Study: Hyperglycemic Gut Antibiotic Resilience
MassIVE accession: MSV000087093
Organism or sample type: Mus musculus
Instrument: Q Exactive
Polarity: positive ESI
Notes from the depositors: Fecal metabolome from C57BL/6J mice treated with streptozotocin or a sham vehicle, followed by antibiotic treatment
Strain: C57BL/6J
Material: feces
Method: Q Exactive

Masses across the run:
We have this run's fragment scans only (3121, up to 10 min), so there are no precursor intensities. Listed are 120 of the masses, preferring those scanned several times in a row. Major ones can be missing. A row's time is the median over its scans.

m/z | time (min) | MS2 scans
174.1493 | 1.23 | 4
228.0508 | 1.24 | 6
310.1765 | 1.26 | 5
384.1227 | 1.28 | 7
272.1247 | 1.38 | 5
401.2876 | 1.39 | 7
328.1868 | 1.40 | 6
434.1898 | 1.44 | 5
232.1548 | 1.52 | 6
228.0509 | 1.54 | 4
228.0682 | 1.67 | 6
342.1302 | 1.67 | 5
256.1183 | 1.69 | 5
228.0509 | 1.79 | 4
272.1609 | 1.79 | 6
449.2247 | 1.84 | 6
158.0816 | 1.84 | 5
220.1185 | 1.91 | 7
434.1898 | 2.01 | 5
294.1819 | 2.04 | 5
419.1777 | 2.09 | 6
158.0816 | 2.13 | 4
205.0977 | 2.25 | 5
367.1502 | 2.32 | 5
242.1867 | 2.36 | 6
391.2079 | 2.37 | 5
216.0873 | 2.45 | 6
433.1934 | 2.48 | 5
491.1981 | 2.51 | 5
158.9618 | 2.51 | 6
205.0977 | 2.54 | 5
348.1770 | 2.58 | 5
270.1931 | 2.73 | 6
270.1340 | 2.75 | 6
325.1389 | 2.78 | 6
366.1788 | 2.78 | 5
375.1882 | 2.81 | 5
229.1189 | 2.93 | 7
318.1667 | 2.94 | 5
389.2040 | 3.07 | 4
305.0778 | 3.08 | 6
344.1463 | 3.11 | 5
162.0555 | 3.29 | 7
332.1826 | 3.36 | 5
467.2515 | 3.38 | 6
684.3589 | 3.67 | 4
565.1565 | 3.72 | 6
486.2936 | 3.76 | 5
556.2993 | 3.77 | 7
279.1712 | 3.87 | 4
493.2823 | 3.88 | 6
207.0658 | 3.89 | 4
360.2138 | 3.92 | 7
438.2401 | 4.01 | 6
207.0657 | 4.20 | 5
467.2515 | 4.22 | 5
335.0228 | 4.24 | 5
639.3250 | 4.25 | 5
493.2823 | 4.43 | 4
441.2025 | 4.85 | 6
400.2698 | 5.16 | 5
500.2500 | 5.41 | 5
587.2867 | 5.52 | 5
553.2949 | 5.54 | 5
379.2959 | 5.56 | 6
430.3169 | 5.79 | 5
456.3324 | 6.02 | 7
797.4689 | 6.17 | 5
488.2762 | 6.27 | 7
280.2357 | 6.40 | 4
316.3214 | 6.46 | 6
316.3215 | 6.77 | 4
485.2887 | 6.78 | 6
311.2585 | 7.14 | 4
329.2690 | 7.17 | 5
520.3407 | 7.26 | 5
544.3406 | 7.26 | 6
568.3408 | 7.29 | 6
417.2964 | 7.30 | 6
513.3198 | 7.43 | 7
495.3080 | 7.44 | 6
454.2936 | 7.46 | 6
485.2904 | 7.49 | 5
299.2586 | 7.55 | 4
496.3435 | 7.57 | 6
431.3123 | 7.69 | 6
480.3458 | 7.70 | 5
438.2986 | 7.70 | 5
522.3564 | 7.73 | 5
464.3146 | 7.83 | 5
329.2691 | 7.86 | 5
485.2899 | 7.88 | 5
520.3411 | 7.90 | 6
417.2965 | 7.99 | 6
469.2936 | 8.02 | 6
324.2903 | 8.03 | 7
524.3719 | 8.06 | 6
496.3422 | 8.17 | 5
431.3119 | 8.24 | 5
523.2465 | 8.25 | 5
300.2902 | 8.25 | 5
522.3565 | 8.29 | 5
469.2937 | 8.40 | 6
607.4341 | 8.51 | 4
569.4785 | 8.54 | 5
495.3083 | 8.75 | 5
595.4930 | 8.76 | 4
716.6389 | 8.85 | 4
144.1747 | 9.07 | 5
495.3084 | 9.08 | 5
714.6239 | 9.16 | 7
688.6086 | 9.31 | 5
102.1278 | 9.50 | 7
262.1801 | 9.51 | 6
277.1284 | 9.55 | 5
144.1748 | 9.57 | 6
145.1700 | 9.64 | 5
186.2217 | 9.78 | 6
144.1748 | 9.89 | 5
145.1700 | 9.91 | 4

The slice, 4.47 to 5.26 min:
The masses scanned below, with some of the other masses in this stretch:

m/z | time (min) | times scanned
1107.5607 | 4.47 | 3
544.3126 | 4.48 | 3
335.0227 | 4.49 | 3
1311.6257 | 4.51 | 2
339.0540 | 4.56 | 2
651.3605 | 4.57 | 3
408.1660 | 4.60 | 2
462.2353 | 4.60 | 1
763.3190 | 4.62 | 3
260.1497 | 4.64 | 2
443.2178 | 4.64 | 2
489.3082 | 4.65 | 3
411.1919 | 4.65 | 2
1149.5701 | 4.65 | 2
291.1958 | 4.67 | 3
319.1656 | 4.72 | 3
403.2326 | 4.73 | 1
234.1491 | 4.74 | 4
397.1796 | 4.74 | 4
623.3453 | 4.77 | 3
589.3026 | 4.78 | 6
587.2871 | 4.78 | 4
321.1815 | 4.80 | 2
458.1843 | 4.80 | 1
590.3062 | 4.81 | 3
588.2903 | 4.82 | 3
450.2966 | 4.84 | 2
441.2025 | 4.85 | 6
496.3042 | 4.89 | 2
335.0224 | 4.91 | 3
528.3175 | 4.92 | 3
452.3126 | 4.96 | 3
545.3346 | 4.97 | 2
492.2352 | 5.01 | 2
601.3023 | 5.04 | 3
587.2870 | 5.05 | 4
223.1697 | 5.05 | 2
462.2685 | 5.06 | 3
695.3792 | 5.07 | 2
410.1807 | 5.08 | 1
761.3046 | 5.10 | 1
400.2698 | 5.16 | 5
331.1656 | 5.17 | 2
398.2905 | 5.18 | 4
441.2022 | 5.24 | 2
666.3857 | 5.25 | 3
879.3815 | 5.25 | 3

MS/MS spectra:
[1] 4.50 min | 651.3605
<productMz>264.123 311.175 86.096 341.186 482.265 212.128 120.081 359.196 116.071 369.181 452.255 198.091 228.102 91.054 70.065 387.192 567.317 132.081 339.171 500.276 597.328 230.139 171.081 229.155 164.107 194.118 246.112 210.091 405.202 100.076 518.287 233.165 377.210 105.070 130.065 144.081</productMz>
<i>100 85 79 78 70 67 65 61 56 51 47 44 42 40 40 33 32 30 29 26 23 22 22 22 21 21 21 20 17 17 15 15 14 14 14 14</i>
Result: Tentative composition C32H51N4O10+. Estimated probability 0.64.
Annotated peaks:
- m/z 70.065 C4H8N+
- m/z 86.096 C5H12N+
- m/z 91.054 C7H7+
- m/z 100.076 C5H10NO+
- m/z 105.070 C8H9+
- m/z 116.071 C5H10NO2+
- m/z 120.081 C8H10N+
- m/z 130.065 C9H8N+
- m/z 132.081 C9H10N+
- m/z 144.081 C10H10N+
- m/z 164.107 C10H14NO+
- m/z 171.081 C12H11O+
- m/z 194.118 C11H16NO2+
- m/z 198.091 C13H12NO+
- m/z 210.091 C14H12NO+
- m/z 212.128 C11H18NO3+
- m/z 228.102 C14H14NO2+
- m/z 229.155 C11H21N2O3+
- m/z 230.139 C11H20NO4+
- m/z 233.165 C14H21N2O+
- m/z 246.112 C14H16NO3+
- m/z 264.123 C14H18NO4+
- m/z 311.175 C19H23N2O2+
- m/z 339.171 C20H23N2O3+
- m/z 341.186 C20H25N2O3+
- m/z 359.196 C20H27N2O4+
- m/z 369.181 C21H25N2O4+
- m/z 387.192 C21H27N2O5+
- m/z 405.202 C21H29N2O6+
- m/z 452.255 C28H36O5+•
- m/z 482.265 C29H38O6+•
- m/z 500.276 C27H38N3O6+
- m/z 518.287 C27H40N3O7+
- m/z 597.328 C32H45N4O7+ (3 H2O lost)

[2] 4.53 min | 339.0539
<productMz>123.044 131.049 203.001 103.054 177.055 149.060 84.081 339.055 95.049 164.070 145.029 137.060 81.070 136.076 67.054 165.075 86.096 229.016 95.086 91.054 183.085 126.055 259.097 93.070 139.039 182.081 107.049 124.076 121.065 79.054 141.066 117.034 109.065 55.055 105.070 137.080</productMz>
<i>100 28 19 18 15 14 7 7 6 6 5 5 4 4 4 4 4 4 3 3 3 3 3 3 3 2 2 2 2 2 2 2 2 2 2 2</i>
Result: Likely formula C15H14O7S ([M+H]+, ion C15H15O7S+). Estimated probability 0.72.
Possible structures for C15H14O7S [M+H]+ (probability):
- O=S(=O)(O)Oc1cc(C2CCc3ccc(O)cc3O2)ccc1O (in silico) 0.05
- O=S(=O)(O)Oc1cccc(C2Oc3cc(O)ccc3CC2O)c1 0.05
- O=S(=O)(O)Oc1ccc2c(c1)OC(c1ccc(O)c(O)c1)CC2 (in silico) 0.04
- something else 0.86
Annotated peaks:
- m/z 67.054 C5H7+
- m/z 81.070 C6H9+
- m/z 95.049 C6H7O+
- m/z 103.054 C8H7+
- m/z 123.044 C7H7O2+
- m/z 131.049 C9H7O+
- m/z 137.060 C8H9O2+
- m/z 145.029 C9H5O2+
- m/z 149.060 C9H9O2+
- m/z 177.055 C10H9O3+
- m/z 203.001 C7H7O5S+
- m/z 339.055 C15H15O7S+ precursor

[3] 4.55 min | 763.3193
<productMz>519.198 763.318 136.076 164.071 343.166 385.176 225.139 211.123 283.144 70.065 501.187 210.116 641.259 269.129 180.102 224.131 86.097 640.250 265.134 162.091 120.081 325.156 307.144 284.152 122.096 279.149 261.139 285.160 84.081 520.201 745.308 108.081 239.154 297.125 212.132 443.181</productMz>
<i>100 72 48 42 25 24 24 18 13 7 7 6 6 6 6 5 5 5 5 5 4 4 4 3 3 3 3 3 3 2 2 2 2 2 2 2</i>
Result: Tentative composition C39H47N4O12+. This scan alone may not settle the call. Estimated probability 0.70.
Annotated peaks:
- m/z 70.065 C4H8N+
- m/z 86.097 C5H12N+
- m/z 120.081 C8H10N+
- m/z 136.076 C8H10NO+
- m/z 162.091 C10H12NO+
- m/z 164.071 C9H10NO2+
- m/z 180.102 C10H14NO2+
- m/z 211.123 C14H15N2+
- m/z 225.139 C15H17N2+
- m/z 265.134 C17H17N2O+
- m/z 269.129 C16H17N2O2+
- m/z 283.144 C17H19N2O2+
- m/z 325.156 C19H21N2O3+
- m/z 343.166 C19H23N2O4+
- m/z 385.176 C21H25N2O5+
- m/z 501.187 C25H29N2O9+
- m/z 519.198 C25H31N2O10+
- m/z 640.250 C32H38N3O11+
- m/z 763.318 C39H47N4O12+ precursor

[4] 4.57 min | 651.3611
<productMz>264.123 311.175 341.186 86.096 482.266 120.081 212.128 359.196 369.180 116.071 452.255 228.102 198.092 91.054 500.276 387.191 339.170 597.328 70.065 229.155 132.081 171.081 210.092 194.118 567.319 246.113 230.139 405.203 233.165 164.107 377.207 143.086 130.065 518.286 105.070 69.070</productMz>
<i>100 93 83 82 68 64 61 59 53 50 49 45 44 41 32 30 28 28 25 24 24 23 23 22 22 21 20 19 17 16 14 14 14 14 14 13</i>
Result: Tentative composition C32H51N4O10+. Estimated probability 0.64.
Annotated peaks:
- m/z 69.070 C5H9+
- m/z 70.065 C4H8N+
- m/z 86.096 C5H12N+
- m/z 91.054 C7H7+
- m/z 105.070 C8H9+
- m/z 116.071 C5H10NO2+
- m/z 120.081 C8H10N+
- m/z 130.065 C9H8N+
- m/z 132.081 C9H10N+
- m/z 143.086 C11H11+
- m/z 164.107 C10H14NO+
- m/z 171.081 C12H11O+
- m/z 194.118 C11H16NO2+
- m/z 198.092 C13H12NO+
- m/z 210.092 C14H12NO+
- m/z 212.128 C11H18NO3+
- m/z 228.102 C14H14NO2+
- m/z 229.155 C11H21N2O3+
- m/z 230.139 C11H20NO4+
- m/z 233.165 C14H21N2O+
- m/z 246.113 C14H16NO3+
- m/z 264.123 C14H18NO4+
- m/z 311.175 C19H23N2O2+
- m/z 339.170 C20H23N2O3+
- m/z 341.186 C20H25N2O3+
- m/z 359.196 C20H27N2O4+
- m/z 369.180 C21H25N2O4+
- m/z 377.207 C20H29N2O5+
- m/z 387.191 C21H27N2O5+
- m/z 405.203 C21H29N2O6+
- m/z 452.255 C28H36O5+•
- m/z 482.266 C29H38O6+•
- m/z 500.276 C27H38N3O6+
- m/z 518.286 C27H40N3O7+
- m/z 567.319 C31H43N4O6+
- m/z 597.328 C32H45N4O7+ (3 H2O lost)

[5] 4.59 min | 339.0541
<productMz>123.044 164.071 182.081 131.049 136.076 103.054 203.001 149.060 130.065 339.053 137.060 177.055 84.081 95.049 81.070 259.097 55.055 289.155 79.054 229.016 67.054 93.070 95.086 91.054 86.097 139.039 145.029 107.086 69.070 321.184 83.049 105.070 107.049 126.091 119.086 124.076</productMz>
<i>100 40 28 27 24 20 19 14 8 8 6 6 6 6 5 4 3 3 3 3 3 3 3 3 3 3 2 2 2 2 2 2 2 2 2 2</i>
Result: Small ions: 136.076 C8H10NO+, 130.065 C9H8N+, 123.044 C7H7O2+, 103.054 C8H7+, 95.049 C6H7O+, 84.081 C5H10N+. Commonly read as 136.076 (tyrosine immonium), though other structures fit.

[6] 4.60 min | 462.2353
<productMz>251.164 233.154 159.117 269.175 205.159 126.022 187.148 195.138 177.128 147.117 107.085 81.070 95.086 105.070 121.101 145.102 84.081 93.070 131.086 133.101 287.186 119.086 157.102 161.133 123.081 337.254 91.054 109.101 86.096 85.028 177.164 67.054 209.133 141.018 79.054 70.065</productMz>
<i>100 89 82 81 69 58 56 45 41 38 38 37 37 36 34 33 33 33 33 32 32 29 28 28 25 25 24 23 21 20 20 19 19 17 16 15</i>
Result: Tentative composition C21H36NO10+. The call may need more than this one scan. Estimated probability 0.56.
Annotated peaks:
- m/z 67.054 C5H7+
- m/z 79.054 C6H7+
- m/z 81.070 C6H9+
- m/z 85.028 C4H5O2+
- m/z 91.054 C7H7+
- m/z 93.070 C7H9+
- m/z 95.086 C7H11+
- m/z 105.070 C8H9+
- m/z 107.085 C8H11+
- m/z 109.101 C8H13+
- m/z 119.086 C9H11+
- m/z 121.101 C9H13+
- m/z 123.081 C8H11O+
- m/z 131.086 C10H11+
- m/z 133.101 C10H13+
- m/z 141.018 C6H5O4+
- m/z 145.102 C11H13+
- m/z 147.117 C11H15+
- m/z 157.102 C12H13+
- m/z 159.117 C12H15+
- m/z 161.133 C12H17+
- m/z 177.128 C12H17O+
- m/z 177.164 C13H21+
- m/z 187.148 C14H19+
- m/z 195.138 C12H19O2+
- m/z 205.159 C14H21O+
- m/z 209.133 C16H17+
- m/z 233.154 C15H21O2+
- m/z 251.164 C15H23O3+
- m/z 269.175 C15H25O4+
- m/z 287.186 C15H27O5+

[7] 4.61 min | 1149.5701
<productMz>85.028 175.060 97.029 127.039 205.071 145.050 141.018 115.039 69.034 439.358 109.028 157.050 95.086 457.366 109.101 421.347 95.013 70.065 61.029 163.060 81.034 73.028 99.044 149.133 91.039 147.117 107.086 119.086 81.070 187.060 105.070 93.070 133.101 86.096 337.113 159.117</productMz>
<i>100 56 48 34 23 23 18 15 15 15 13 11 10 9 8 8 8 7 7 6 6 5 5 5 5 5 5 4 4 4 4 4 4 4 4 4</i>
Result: Tentatively CC(=O)OC1CC(C)(C)CC2C3=CCC4C5(C)CCC(OC6OC(C(=O)O)C(O)C(OC7OCC(O)C(O)C7OC7OC(CO)C(O)C(O)C7O)C6OC6OC(CO)C(O)C(O)C6O)C(C)(C)C5CCC4(C)C3(C)CC(O)C12CO or a related isomer (C55H88O25, [M+H]+). Estimated probability 0.51.
Annotated peaks:
- m/z 61.029 C2H5O2+
- m/z 69.034 C4H5O+
- m/z 73.028 C3H5O2+
- m/z 81.034 C5H5O+
- m/z 81.070 C6H9+
- m/z 85.028 C4H5O2+
- m/z 91.039 C3H7O3+
- m/z 95.013 C5H3O2+
- m/z 95.086 C7H11+
- m/z 97.029 C5H5O2+
- m/z 99.044 C5H7O2+
- m/z 105.070 C8H9+
- m/z 107.086 C8H11+
- m/z 109.028 C6H5O2+
- m/z 109.101 C8H13+
- m/z 115.039 C5H7O3+
- m/z 119.086 C9H11+
- m/z 127.039 C6H7O3+
- m/z 141.018 C6H5O4+
- m/z 145.050 C6H9O4+
- m/z 147.117 C11H15+
- m/z 149.133 C11H17+
- m/z 157.050 C7H9O4+
- m/z 163.060 C6H11O5+
- m/z 175.060 C7H11O5+
- m/z 187.060 C8H11O5+
- m/z 205.071 C8H13O6+
- m/z 421.347 C30H45O+
- m/z 439.358 C30H47O2+
- m/z 457.366 C30H49O3+

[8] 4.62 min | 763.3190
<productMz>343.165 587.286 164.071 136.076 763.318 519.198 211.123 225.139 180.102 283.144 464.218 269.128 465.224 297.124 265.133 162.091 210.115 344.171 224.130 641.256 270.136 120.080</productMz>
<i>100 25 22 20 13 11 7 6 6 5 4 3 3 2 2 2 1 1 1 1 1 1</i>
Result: Tentative composition C39H47N4O12+. Estimated probability 0.72. Class: Tetrapyrroles and derivatives.
Annotated peaks:
- m/z 136.076 C8H10NO+
- m/z 164.071 C9H10NO2+
- m/z 180.102 C10H14NO2+
- m/z 211.123 C14H15N2+
- m/z 225.139 C15H17N2+
- m/z 283.144 C17H19N2O2+
- m/z 343.165 C19H23N2O4+
- m/z 464.218 C26H30N3O5+
- m/z 519.198 C25H31N2O10+
- m/z 587.286 C33H39N4O6+
- m/z 763.318 C39H47N4O12+ precursor

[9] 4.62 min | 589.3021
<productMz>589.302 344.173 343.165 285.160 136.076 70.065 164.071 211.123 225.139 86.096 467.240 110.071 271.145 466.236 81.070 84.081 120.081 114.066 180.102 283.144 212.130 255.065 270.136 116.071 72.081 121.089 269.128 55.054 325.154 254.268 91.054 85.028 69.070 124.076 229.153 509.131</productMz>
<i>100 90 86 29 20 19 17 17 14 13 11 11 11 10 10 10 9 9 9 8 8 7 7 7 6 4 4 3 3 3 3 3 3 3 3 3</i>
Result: Tentatively C=CC1=C(C)C(CC2=NC(=Cc3[nH]c(CC4NC(=O)C(C)=C4CC)c(C)c3CCC(=O)O)C(CCC(=O)O)=C2C)NC1=O (C33H40N4O6, [M+H]+). Estimated probability 0.66. Class: Tetrapyrroles and derivatives.
Possible structures for C33H40N4O6 [M+H]+ (probability):
- C=CC1=C(C)C(CC2=NC(=Cc3[nH]c(CC4NC(=O)C(C)=C4CC)c(C)c3CCC(=O)O)C(CCC(=O)O)=C2C)NC1=O 0.66
- something else 0.34
Annotated peaks:
- m/z 70.065 C4H8N+
- m/z 72.081 C4H10N+
- m/z 81.070 C6H9+
- m/z 84.081 C5H10N+
- m/z 86.096 C5H12N+
- m/z 110.071 C5H8N3+
- m/z 114.066 C4H8N3O+
- m/z 116.071 C5H10NO2+
- m/z 120.081 C8H10N+
- m/z 136.076 C8H10NO+
- m/z 164.071 C9H10NO2+
- m/z 180.102 C10H14NO2+
- m/z 211.123 C14H15N2+
- m/z 225.139 C15H17N2+
- m/z 255.065 C15H11O4+
- m/z 269.128 C16H17N2O2+
- m/z 271.145 C16H19N2O2+
- m/z 283.144 C17H19N2O2+
- m/z 285.160 C17H21N2O2+
- m/z 343.165 C19H23N2O4+
- m/z 344.173 C19H24N2O4+•
- m/z 467.240 C26H33N3O5+•
- m/z 589.302 C33H41N4O6+ precursor

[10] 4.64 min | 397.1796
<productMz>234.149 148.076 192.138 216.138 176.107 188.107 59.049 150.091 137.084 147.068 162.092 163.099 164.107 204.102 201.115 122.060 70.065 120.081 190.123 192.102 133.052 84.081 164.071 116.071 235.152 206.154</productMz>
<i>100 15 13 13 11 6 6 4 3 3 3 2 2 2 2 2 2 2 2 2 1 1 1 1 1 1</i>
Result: Tentative composition C19H29N2O5S+. Estimated probability 0.56.
Annotated peaks:
- m/z 59.049 C3H7O+
- m/z 148.076 C9H10NO+
- m/z 150.091 C9H12NO+
- m/z 176.107 C11H14NO+
- m/z 188.107 C12H14NO+
- m/z 192.138 C12H18NO+
- m/z 216.138 C14H18NO+
- m/z 234.149 C14H20NO2+

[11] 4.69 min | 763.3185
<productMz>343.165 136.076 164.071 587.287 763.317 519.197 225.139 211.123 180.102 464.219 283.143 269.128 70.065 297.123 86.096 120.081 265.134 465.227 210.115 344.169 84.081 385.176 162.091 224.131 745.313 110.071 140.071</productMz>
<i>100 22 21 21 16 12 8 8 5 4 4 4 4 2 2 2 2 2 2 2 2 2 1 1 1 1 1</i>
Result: Tentative composition C39H47N4O12+. Estimated probability 0.72. Class: Tetrapyrroles and derivatives.
Annotated peaks:
- m/z 136.076 C8H10NO+
- m/z 164.071 C9H10NO2+
- m/z 180.102 C10H14NO2+
- m/z 211.123 C14H15N2+
- m/z 225.139 C15H17N2+
- m/z 283.143 C17H19N2O2+
- m/z 343.165 C19H23N2O4+
- m/z 464.219 C26H30N3O5+
- m/z 519.197 C25H31N2O10+
- m/z 587.287 C33H39N4O6+
- m/z 763.317 C39H47N4O12+ precursor

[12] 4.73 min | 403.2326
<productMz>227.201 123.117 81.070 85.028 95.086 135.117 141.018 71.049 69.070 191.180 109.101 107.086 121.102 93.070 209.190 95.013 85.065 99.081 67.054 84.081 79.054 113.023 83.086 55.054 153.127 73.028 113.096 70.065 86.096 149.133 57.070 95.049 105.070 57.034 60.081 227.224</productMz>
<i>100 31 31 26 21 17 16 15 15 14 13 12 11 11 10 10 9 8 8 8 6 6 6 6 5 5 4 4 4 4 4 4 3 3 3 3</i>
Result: Tentative composition C20H35O8+. Estimated probability 0.69.
Annotated peaks:
- m/z 55.054 C4H7+
- m/z 67.054 C5H7+
- m/z 69.070 C5H9+
- m/z 71.049 C4H7O+
- m/z 73.028 C3H5O2+
- m/z 79.054 C6H7+
- m/z 81.070 C6H9+
- m/z 83.086 C6H11+
- m/z 85.028 C4H5O2+
- m/z 85.065 C5H9O+
- m/z 93.070 C7H9+
- m/z 95.013 C5H3O2+
- m/z 95.086 C7H11+
- m/z 99.081 C6H11O+
- m/z 107.086 C8H11+
- m/z 109.101 C8H13+
- m/z 113.023 C5H5O3+
- m/z 113.096 C7H13O+
- m/z 121.102 C9H13+
- m/z 123.117 C9H15+
- m/z 135.117 C10H15+
- m/z 141.018 C6H5O4+
- m/z 153.127 C10H17O+
- m/z 191.180 C14H23+
- m/z 209.190 C14H25O+
- m/z 227.201 C14H27O2+

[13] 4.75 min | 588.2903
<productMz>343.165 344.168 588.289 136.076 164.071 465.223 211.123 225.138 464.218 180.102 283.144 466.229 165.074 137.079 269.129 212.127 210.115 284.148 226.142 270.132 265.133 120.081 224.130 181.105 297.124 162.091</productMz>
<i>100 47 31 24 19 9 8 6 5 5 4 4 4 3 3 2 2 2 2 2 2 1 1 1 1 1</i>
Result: Likely formula C33H38N4O6 ([M+H]+, ion C33H39N4O6+). Estimated probability 0.92. Class: Tetrapyrroles and derivatives. What was isolated is the M+1 isotope of that ion.

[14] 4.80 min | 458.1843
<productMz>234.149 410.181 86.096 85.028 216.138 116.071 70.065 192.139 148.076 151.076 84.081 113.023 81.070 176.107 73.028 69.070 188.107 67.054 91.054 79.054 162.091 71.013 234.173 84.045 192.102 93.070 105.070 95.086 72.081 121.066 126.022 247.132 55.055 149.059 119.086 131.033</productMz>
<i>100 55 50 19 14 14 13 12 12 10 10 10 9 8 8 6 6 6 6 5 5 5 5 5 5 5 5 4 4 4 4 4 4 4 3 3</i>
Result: Precursor loses CH4S to 410.181. Formula candidates: C21H32NO8S+ 0.68. If C21H32NO8S+: fragments: 410.181 C20H28NO8+, 234.149 C14H20NO2+, 216.138 C14H18NO+, 192.139 C12H18NO+, 192.102 C11H14NO2+, 188.107 C12H14NO+, 176.107 C11H14NO+, 162.091 C10H12NO+, 151.076 C9H11O2+, 121.066 C8H9O+, 113.023 C5H5O3+, 105.070 C8H9+, 95.086 C7H11+, 93.070 C7H9+, 91.054 C7H7+, 85.028 C4H5O2+, 81.070 C6H9+, 79.054 C6H7+, 73.028 C3H5O2+, 71.013 C3H3O2+, 69.070 C5H9+, 67.054 C5H7+.

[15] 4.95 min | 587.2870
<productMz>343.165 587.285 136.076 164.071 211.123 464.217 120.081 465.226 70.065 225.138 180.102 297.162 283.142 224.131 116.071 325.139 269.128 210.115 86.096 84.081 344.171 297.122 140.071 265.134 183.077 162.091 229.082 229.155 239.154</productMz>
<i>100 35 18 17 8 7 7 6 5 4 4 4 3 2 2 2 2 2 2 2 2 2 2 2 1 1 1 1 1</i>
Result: Tentatively Phycourobilin, C=CC1=C(C)C(CC2=NC(=Cc3[nH]c(CC4NC(=O)C(C)=C4C=C)c(C)c3CCC(=O)O)C(CCC(=O)O)=C2C)NC1=O (C33H38N4O6, [M+H]+). Estimated probability 0.61. Class: Tetrapyrroles and derivatives.
Possible structures for C33H38N4O6 [M+H]+ (probability):
- Phycourobilin, C=CC1=C(C)C(CC2=NC(=Cc3[nH]c(CC4NC(=O)C(C)=C4C=C)c(C)c3CCC(=O)O)C(CCC(=O)O)=C2C)NC1=O 0.61
- something else 0.39
Annotated peaks:
- m/z 70.065 C4H8N+
- m/z 120.081 C8H10N+
- m/z 136.076 C8H10NO+
- m/z 164.071 C9H10NO2+
- m/z 180.102 C10H14NO2+
- m/z 211.123 C14H15N2+
- m/z 225.138 C15H17N2+
- m/z 343.165 C19H23N2O4+
- m/z 464.217 C26H30N3O5+
- m/z 587.285 C33H39N4O6+ precursor

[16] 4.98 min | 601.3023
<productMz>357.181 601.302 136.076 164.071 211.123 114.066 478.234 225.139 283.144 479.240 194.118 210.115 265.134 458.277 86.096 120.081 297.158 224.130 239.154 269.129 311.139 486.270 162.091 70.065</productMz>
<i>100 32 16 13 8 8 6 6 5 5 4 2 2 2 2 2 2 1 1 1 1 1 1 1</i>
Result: Small ions: 136.076 C8H10NO+, 114.066 C4H8N3O+. Commonly read as 136.076 (tyrosine immonium), though other structures fit.

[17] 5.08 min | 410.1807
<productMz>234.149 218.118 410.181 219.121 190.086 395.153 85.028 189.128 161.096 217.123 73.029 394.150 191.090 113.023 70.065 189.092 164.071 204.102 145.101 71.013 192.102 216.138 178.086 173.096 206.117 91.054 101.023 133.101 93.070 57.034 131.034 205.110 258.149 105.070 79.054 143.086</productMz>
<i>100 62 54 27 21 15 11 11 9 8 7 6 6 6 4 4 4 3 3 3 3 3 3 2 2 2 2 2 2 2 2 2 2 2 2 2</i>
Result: Tentative composition C20H28NO8+. Estimated probability 0.73.
Annotated peaks:
- m/z 70.065 C4H8N+
- m/z 73.029 C3H5O2+
- m/z 85.028 C4H5O2+
- m/z 113.023 C5H5O3+
- m/z 161.096 C11H13O+
- m/z 189.128 C13H17O+
- m/z 190.086 C11H12NO2+
- m/z 217.123 C14H17O2+
- m/z 218.118 C13H16NO2+
- m/z 234.149 C14H20NO2+
- m/z 394.150 C19H24NO8+ (CH4 lost)
- m/z 410.181 C20H28NO8+ precursor

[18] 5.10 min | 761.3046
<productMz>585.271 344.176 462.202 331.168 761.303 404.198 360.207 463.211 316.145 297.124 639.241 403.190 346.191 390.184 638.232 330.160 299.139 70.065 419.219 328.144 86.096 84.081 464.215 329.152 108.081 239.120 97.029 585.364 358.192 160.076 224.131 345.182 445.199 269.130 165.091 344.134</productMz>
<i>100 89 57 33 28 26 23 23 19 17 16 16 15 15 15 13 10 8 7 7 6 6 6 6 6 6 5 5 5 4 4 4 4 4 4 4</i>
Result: Precursor loses C6H8O6 to 585.271. Small ions: 108.081 C7H10N+, 97.029 C5H5O2+, 86.096 C5H12N+, 84.081 C5H10N+, 70.065 C4H8N+.

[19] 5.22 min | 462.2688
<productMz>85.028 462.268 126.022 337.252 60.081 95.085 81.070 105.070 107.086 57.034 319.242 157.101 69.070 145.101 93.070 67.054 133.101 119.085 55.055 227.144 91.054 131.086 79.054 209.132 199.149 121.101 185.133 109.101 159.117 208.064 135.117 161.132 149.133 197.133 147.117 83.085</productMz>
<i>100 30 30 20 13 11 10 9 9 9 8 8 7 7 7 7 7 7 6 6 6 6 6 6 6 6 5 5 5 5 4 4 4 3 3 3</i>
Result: Composition C26H40NO4S+; not identified further. Estimated probability 0.95. Class: Steroids and steroid derivatives.
Annotated peaks:
- m/z 55.055 C4H7+
- m/z 57.034 C3H5O+
- m/z 60.081 C3H10N+
- m/z 67.054 C5H7+
- m/z 69.070 C5H9+
- m/z 79.054 C6H7+
- m/z 81.070 C6H9+
- m/z 85.028 C4H5O2+
- m/z 91.054 C7H7+
- m/z 93.070 C7H9+
- m/z 95.085 C7H11+
- m/z 105.070 C8H9+
- m/z 107.086 C8H11+
- m/z 109.101 C8H13+
- m/z 119.085 C9H11+
- m/z 121.101 C9H13+
- m/z 126.022 C2H8NO3S+
- m/z 131.086 C10H11+
- m/z 133.101 C10H13+
- m/z 135.117 C10H15+
- m/z 145.101 C11H13+
- m/z 157.101 C12H13+
- m/z 159.117 C12H15+
- m/z 185.133 C14H17+
- m/z 199.149 C15H19+
- m/z 208.064 C7H14NO4S+
- m/z 209.132 C16H17+
- m/z 227.144 C16H19O+
- m/z 319.242 C24H31+
- m/z 337.252 C24H33O+
- m/z 462.268 C26H40NO4S+ precursor

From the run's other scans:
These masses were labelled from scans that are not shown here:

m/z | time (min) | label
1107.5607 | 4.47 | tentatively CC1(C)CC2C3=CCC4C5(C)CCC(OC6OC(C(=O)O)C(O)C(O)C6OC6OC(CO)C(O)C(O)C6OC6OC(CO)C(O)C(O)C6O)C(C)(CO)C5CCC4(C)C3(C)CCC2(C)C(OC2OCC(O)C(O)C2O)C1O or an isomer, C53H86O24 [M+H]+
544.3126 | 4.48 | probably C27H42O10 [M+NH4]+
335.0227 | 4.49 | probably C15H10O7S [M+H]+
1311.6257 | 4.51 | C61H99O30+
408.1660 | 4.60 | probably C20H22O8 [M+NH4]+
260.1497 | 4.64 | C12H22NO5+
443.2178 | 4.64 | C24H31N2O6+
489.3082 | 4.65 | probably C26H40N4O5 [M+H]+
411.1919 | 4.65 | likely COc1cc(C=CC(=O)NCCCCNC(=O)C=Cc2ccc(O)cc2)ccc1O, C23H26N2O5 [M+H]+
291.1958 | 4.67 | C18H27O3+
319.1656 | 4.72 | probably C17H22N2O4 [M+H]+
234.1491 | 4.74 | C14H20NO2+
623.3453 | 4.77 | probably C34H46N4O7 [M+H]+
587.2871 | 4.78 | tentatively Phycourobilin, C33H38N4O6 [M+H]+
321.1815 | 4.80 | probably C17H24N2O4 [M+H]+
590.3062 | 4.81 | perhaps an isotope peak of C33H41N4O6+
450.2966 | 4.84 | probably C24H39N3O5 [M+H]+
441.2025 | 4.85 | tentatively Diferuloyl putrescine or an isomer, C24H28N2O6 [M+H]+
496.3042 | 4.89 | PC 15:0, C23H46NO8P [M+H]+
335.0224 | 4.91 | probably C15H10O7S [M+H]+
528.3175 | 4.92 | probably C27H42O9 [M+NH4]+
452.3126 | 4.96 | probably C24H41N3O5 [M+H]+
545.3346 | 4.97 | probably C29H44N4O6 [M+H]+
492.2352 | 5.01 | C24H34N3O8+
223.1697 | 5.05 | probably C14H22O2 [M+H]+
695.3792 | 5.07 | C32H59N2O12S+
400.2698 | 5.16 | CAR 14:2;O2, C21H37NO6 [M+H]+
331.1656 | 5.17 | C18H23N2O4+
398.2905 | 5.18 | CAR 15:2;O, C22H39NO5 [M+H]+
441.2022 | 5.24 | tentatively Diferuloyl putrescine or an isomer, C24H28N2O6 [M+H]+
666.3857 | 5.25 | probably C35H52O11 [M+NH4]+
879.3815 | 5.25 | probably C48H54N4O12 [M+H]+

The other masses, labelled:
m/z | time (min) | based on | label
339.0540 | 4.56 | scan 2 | probably C15H14O7S [M+H]+
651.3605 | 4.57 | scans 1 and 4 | tentatively C32H51N4O10+
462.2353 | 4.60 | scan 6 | tentatively C21H36NO10+
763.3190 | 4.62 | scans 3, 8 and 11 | tentatively C39H47N4O12+
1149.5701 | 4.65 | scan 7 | tentatively CC(=O)OC1CC(C)(C)CC2C3=CCC4C5(C)CCC(OC6OC(C(=O)O)C(O)C(OC7OCC(O)C(O)C7OC7OC(CO)C(O)C(O)C7O)C6OC6OC(CO)C(O)C(O)C6O)C(C)(C)C5CCC4(C)C3(C)CC(O)C12CO or an isomer, C55H88O25 [M+H]+
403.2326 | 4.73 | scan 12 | tentatively C20H35O8+
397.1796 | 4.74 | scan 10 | tentatively C19H29N2O5S+
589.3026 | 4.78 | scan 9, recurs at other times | tentatively C=CC1=C(C)C(CC2=NC(=Cc3[nH]c(CC4NC(=O)C(C)=C4CC)c(C)c3CCC(=O)O)C(CCC(=O)O)=C2C)NC1=O, C33H40N4O6 [M+H]+ (perhaps background, or a peak's tail)
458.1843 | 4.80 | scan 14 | unknown
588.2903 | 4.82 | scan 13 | perhaps an isotope peak of C33H39N4O6+
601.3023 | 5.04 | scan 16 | unknown
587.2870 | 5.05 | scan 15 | tentatively Phycourobilin, C33H38N4O6 [M+H]+
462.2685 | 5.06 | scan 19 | C26H40NO4S+
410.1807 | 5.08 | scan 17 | tentatively C20H28NO8+
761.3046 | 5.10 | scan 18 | unknown